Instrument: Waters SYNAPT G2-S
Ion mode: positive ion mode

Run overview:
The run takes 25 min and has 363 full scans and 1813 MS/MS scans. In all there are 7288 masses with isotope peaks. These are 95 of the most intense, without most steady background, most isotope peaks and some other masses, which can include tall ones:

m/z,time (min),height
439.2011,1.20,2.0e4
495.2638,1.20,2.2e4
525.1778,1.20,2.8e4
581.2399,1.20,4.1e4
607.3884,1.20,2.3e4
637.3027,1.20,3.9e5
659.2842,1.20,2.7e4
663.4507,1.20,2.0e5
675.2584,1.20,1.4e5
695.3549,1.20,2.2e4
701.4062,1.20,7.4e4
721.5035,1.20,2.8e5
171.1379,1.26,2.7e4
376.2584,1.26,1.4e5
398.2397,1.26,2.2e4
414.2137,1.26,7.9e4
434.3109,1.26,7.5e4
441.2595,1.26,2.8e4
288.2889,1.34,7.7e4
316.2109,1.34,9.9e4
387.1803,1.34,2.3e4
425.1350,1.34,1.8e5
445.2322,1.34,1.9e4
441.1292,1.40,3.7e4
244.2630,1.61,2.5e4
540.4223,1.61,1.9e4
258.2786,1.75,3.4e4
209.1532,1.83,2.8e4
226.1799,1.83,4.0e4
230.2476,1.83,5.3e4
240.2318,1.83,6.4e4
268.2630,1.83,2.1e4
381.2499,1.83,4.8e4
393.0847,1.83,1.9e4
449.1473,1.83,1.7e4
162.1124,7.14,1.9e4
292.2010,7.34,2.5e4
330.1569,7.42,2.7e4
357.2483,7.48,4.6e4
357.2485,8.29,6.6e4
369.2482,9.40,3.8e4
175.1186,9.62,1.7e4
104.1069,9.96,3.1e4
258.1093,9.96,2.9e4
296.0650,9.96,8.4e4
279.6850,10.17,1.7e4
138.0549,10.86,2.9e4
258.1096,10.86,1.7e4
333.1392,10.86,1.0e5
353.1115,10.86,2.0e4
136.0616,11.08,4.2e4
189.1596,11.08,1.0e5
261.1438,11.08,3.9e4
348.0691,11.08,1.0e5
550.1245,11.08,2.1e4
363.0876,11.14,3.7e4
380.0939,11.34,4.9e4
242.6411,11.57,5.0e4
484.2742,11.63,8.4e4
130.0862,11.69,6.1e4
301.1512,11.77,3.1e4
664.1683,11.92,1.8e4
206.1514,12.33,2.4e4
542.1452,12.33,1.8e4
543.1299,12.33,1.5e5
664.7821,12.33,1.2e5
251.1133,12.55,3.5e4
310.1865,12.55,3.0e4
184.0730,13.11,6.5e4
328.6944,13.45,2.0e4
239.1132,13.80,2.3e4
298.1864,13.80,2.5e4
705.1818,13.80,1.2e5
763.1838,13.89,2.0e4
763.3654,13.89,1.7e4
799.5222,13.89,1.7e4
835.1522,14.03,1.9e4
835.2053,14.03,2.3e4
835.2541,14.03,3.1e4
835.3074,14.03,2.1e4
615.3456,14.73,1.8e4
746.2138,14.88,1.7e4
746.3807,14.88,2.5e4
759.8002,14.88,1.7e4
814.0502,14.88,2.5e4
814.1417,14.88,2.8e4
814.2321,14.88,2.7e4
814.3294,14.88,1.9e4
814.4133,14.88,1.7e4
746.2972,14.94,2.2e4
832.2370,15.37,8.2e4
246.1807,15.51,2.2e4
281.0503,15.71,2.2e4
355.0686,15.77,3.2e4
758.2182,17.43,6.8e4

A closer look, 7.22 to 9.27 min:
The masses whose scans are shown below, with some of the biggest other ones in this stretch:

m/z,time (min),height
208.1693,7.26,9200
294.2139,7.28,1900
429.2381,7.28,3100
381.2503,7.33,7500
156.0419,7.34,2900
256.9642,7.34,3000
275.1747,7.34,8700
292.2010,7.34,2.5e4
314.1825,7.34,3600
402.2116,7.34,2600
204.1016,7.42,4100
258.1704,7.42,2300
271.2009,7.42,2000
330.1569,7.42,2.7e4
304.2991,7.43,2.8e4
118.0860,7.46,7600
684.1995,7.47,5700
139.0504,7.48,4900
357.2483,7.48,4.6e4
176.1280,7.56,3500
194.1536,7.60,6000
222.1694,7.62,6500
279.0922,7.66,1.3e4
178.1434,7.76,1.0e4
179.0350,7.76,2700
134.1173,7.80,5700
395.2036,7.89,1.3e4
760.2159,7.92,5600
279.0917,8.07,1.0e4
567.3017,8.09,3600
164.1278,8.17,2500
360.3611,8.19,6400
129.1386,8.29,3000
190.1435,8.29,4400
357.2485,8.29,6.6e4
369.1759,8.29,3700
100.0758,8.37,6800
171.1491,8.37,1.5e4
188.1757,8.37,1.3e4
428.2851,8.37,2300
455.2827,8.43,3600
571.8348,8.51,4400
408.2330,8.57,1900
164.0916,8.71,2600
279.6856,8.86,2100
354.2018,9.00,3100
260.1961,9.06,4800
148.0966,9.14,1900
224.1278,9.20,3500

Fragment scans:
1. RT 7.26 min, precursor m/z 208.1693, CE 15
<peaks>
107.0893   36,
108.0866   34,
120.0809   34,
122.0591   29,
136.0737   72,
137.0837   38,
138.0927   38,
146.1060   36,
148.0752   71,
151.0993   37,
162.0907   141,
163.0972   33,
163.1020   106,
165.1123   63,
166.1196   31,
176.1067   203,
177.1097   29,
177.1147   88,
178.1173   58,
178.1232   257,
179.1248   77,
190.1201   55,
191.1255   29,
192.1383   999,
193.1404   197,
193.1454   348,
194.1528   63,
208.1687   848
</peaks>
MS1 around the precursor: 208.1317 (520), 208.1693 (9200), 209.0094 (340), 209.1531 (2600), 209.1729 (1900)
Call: Tentative composition C13H22NO+. This scan alone may not settle the call. Confidence 0.79.
Peak formulas, by exact mass:
- 178.1232 C11H16NO+ (loss of C2H6)
- 192.1383 C12H18NO+ (loss of CH4)
- 193.1454 C12H19NO+•
- 208.1687 C13H22NO+ (precursor)

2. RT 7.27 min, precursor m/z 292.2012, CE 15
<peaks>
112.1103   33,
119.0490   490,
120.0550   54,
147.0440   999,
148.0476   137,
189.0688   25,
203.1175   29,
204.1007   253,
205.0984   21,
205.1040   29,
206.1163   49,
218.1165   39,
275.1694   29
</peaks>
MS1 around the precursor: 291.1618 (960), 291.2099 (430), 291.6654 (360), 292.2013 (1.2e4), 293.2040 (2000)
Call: Likely formula C16H25N3O2 ([M+H]+, ion C16H26N3O2+). Confidence 0.92.
Possible structures for C16H25N3O2 [M+H]+ (probability):
- 0.18 p-Coumaroyl spermidine, NCCCNCCCCNC(=O)C=Cc1ccc(O)cc1
- 0.16 NCCCCNCCCNC(=O)C=Cc1ccc(O)cc1 (in silico)
- 0.66 other
Peak formulas, by exact mass:
- 119.0490 C8H7O+ (loss of C8H19N3O)
- 147.0440 C9H7O2+ (loss of C7H19N3)

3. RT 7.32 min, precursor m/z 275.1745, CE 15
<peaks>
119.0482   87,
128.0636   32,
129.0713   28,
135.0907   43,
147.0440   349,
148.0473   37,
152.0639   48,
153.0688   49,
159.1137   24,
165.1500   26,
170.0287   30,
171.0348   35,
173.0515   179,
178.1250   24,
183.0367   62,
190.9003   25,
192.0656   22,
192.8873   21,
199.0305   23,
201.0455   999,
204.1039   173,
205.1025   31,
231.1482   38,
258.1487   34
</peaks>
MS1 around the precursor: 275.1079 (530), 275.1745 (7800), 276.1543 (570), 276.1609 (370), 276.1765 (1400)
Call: Elutes with scan 2, and the two masses fit one molecule, C16H25N3O2, as [M+H]+ there and [M+H-NH3]+ here. So this ion is probably C16H23N2O2+.

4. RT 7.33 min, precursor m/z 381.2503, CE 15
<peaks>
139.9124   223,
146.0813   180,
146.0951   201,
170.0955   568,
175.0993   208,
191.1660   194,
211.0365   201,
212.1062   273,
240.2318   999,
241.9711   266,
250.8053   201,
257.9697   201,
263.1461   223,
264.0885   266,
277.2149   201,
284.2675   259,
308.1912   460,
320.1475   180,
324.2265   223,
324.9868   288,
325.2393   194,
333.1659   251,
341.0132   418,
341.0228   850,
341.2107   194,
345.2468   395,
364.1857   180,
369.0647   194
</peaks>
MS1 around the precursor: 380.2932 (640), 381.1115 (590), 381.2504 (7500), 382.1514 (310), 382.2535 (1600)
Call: Mass differences fit C2H8NO4P to 240.2318. Fragments with one fitting formula: 146.0813 C6H12NO3+. No confident formula. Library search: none.

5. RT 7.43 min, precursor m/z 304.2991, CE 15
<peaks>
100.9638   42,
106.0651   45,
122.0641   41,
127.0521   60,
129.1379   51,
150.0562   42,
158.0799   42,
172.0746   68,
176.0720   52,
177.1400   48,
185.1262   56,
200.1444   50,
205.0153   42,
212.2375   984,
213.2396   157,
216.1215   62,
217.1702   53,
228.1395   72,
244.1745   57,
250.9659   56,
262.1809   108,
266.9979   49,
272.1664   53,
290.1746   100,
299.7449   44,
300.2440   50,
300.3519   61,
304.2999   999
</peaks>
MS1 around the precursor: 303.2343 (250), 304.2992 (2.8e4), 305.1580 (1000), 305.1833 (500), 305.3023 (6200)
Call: [M]+ of C21H38N; a weak lead is Benzododecinium, CCCCCCCCCCCC[N+](C)(C)Cc1ccccc1 or something close to it. Confidence 0.56.
Peak formulas, by exact mass:
- 106.0651 C7H8N+ (loss of C14H30)
- 212.2375 C14H30N+ (loss of C7H8)
- 304.2999 C21H38N+ (precursor)

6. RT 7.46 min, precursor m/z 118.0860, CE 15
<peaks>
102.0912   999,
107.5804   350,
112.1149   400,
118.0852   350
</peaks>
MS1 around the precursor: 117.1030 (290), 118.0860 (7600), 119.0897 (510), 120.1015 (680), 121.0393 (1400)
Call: Tentative composition C5H12NO2+. This scan alone may not settle the call.

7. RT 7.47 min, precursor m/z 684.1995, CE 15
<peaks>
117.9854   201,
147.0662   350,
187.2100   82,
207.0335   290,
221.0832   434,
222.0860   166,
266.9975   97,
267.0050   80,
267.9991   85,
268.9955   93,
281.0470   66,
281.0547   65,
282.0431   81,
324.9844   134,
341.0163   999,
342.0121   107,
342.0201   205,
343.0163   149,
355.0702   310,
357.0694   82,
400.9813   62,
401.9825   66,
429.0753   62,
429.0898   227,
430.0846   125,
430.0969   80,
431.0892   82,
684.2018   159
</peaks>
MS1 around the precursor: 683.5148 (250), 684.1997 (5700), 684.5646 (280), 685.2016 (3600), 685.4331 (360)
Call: Likely siloxane background ion. Confidence 0.95.

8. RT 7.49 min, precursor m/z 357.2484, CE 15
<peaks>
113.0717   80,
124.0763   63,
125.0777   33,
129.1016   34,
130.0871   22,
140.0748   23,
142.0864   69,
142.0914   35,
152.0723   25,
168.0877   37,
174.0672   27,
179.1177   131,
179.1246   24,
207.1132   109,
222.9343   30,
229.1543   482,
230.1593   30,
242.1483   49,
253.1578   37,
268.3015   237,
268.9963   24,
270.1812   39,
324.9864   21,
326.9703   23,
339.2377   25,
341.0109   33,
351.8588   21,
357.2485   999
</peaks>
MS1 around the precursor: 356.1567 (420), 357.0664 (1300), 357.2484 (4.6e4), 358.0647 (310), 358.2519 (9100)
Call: Fragments with one fitting formula: 142.0864 C7H12NO2+, 124.0763 C7H10NO+, 113.0717 C5H9N2O+. No confident formula. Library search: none.

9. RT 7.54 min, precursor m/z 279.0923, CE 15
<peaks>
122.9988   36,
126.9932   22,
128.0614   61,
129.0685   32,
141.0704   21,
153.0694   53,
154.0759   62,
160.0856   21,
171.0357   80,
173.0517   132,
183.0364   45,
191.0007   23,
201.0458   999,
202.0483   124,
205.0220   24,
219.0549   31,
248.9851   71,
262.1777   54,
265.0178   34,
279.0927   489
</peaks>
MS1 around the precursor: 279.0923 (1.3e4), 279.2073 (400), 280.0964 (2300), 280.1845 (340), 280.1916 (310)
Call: [M+H]+ of C18H15OP; best candidate, uncertain: Triphenylphosphine oxide, O=P(c1ccccc1)(c1ccccc1)c1ccccc1. Confidence 0.70. Class: Benzene and substituted derivatives.
Possible structures for C18H15OP [M+H]+ (probability):
- 0.70 Triphenylphosphine oxide, O=P(c1ccccc1)(c1ccccc1)c1ccccc1
- 0.30 other
Peak formulas, by exact mass:
- 201.0458 C12H10OP+ (loss of C6H6)
- 279.0927 C18H16OP+ (precursor)

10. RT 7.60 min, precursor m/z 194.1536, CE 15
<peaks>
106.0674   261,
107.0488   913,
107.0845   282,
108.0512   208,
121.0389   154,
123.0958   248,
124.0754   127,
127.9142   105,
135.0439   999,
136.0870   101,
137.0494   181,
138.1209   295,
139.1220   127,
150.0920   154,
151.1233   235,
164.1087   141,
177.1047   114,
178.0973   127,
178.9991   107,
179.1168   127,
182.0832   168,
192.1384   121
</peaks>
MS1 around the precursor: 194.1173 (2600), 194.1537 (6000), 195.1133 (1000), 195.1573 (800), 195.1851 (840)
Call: Tentative composition C12H20NO+. This spectrum alone may not be enough to confirm it. Some main peaks are unassigned, so the spectrum may be mixed.

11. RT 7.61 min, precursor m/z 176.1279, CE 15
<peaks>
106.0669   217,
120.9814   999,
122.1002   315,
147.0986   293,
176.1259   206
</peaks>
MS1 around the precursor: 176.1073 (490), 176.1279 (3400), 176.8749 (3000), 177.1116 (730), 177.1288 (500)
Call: Tentative composition C8H18NO3+. This ion alone may not settle the call. Some main peaks are unassigned, so the spectrum may be mixed.

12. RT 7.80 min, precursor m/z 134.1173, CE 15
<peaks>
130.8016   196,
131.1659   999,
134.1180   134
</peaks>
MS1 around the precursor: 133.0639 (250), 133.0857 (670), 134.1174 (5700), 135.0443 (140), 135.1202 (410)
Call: Tentative composition C6H16NO2+. This scan alone may not settle the call. Some main peaks are unassigned, so the spectrum may be mixed.

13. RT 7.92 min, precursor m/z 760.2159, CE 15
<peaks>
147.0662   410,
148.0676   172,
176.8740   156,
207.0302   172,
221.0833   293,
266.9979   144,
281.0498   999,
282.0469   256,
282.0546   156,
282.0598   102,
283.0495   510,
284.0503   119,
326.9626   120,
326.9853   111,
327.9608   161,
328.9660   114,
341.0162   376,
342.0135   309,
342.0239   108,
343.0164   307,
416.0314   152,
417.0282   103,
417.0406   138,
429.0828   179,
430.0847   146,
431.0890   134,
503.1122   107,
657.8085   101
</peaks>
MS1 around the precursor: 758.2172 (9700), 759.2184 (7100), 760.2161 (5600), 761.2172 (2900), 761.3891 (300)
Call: Likely siloxane background ion. Confidence 0.95.

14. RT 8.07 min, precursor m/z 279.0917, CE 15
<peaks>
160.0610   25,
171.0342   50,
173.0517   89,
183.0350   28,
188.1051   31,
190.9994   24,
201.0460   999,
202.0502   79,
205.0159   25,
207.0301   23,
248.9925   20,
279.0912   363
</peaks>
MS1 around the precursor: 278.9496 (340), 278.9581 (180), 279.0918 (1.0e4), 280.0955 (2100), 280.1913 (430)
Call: [M+H]+ of C18H15OP; best candidate, uncertain: Triphenylphosphine oxide, O=P(c1ccccc1)(c1ccccc1)c1ccccc1. Confidence 0.70. Class: Benzene and substituted derivatives. This scan alone may not settle the call.
Possible structures for C18H15OP [M+H]+ (probability):
- 0.70 Triphenylphosphine oxide, O=P(c1ccccc1)(c1ccccc1)c1ccccc1
- 0.30 other
Peak formulas, by exact mass:
- 201.0460 C12H10OP+ (loss of C6H6)
- 279.0912 C18H16OP+ (precursor)

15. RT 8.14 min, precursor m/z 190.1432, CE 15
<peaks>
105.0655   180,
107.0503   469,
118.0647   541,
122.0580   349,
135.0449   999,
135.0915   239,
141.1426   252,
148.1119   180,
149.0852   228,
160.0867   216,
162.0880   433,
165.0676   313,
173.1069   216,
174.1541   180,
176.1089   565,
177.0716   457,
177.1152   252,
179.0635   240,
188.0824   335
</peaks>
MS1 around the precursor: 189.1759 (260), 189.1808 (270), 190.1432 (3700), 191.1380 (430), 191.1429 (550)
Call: No confident formula. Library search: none.

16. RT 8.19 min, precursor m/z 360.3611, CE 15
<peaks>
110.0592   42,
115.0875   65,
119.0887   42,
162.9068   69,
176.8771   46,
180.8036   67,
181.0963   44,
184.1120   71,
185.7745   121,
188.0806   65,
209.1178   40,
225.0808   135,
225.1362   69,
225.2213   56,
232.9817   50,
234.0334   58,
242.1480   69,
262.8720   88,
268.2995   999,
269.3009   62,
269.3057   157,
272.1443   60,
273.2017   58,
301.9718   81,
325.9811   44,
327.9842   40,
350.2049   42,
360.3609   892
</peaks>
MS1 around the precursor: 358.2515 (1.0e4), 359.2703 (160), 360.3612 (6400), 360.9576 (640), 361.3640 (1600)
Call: [M]+ of C25H46N; a weak lead is Cetalkonium, CCCCCCCCCCCCCCCC[N+](C)(C)Cc1ccccc1 or something close to it. Confidence 0.59. Class: Benzene and substituted derivatives.
Peak formulas, by exact mass:
- 268.2995 C18H38N+ (loss of C7H8)
- 360.3609 C25H46N+ (precursor)

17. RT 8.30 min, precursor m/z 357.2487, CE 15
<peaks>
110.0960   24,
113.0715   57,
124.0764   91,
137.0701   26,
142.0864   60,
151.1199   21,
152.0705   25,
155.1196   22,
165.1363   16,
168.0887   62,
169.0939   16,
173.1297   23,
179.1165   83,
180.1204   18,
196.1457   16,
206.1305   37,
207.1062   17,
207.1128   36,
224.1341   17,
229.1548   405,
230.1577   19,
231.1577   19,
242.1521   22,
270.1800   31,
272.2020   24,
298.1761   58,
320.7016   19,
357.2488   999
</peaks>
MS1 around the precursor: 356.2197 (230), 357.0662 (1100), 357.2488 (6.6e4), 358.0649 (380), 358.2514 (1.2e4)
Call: Mass differences fit C3H9N to 298.1761. Fragments with one fitting formula: 152.0705 C8H10NO2+, 142.0864 C7H12NO2+, 113.0715 C5H9N2O+, 110.0960 C7H12N+. Tentative formulas, best first: C17H33N4O4+ 0.39. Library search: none.

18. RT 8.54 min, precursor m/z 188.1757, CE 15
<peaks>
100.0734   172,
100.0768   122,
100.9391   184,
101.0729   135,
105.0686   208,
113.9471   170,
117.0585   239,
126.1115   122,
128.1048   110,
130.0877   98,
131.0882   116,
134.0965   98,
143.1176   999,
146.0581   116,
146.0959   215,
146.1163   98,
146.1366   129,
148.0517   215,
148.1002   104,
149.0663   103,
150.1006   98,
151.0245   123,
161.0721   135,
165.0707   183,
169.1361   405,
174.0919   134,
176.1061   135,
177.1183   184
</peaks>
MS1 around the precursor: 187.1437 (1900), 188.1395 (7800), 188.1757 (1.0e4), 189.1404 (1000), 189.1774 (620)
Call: Tentative composition C9H22N3O+. This scan alone may not settle the call. Some main peaks are unassigned, so the spectrum may be mixed. The spectrum may be mixed.

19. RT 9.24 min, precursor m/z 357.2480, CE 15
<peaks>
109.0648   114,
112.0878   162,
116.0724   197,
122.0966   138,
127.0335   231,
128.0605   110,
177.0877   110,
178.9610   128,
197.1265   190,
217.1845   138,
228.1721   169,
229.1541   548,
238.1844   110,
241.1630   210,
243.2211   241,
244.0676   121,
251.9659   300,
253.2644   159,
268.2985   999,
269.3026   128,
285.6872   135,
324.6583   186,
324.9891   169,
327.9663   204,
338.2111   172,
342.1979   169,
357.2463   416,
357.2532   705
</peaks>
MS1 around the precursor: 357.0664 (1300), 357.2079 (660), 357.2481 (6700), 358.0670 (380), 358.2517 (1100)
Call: Fragments with one fitting formula: 122.0966 C8H12N+, 109.0648 C7H9O+. No confident formula. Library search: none.

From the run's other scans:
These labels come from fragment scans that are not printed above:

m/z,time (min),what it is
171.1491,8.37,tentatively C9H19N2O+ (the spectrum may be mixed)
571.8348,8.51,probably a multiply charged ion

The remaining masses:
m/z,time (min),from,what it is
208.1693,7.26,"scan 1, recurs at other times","tentatively C13H22NO+ (perhaps background, or a peak's tail)"
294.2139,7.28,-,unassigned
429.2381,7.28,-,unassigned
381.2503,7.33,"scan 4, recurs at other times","unassigned (perhaps background, or a peak's tail)"
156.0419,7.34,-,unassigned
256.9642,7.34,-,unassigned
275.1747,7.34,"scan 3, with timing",probably [M+H-NH3]+ of the molecule that gives 292.2010 (C16H25N3O2)
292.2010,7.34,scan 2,probably C16H25N3O2 [M+H]+
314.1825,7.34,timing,probably [M+Na]+ of the molecule that gives 292.2010 (C16H25N3O2)
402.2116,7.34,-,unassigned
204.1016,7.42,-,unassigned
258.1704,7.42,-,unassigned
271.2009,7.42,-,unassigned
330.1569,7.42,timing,probably [M+K]+ of the molecule that gives 292.2010 (C16H25N3O2)
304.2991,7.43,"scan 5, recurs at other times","tentatively Benzododecinium or an isomer, C21H38N [M]+, usually a lab contaminant (perhaps background, or a peak's tail)"
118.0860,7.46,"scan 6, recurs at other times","tentatively C5H12NO2+ (perhaps background, or a peak's tail)"
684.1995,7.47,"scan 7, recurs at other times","probably a siloxane background ion (perhaps background, or a peak's tail)"
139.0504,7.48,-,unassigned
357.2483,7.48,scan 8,unassigned
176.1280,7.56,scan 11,tentatively C8H18NO3+ (the spectrum may be mixed)
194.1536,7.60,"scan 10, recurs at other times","tentatively C12H20NO+ (the spectrum may be mixed) (perhaps background, or a peak's tail)"
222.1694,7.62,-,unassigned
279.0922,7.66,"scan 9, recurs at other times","tentatively Triphenylphosphine oxide, C18H15OP [M+H]+, usually a lab contaminant (perhaps background, or a peak's tail)"
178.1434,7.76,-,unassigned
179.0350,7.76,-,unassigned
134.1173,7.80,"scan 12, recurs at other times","tentatively C6H16NO2+ (the spectrum may be mixed) (perhaps background, or a peak's tail)"
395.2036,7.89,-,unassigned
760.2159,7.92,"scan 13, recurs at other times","probably a siloxane background ion (perhaps background, or a peak's tail)"
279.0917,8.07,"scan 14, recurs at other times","tentatively Triphenylphosphine oxide, C18H15OP [M+H]+, usually a lab contaminant (perhaps background, or a peak's tail)"
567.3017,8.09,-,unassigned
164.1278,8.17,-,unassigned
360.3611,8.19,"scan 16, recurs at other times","tentatively Cetalkonium or an isomer, C25H46N [M]+, usually a lab contaminant (perhaps background, or a peak's tail)"
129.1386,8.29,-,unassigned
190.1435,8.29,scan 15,unassigned
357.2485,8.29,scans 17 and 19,unassigned
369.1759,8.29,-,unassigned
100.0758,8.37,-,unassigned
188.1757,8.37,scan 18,tentatively C9H22N3O+ (the spectrum may be mixed)
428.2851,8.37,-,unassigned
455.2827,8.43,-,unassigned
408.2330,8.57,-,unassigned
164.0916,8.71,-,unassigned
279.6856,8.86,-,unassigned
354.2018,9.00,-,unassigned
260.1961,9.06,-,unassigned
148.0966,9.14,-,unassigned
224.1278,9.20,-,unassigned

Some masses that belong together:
- At 7.34 min, 4 masses probably come from one molecule, C16H25N3O2: 292.2010 [M+H]+, 314.1825 [M+Na]+, 330.1569 [M+K]+ and 275.1747 [M+H-NH3]+.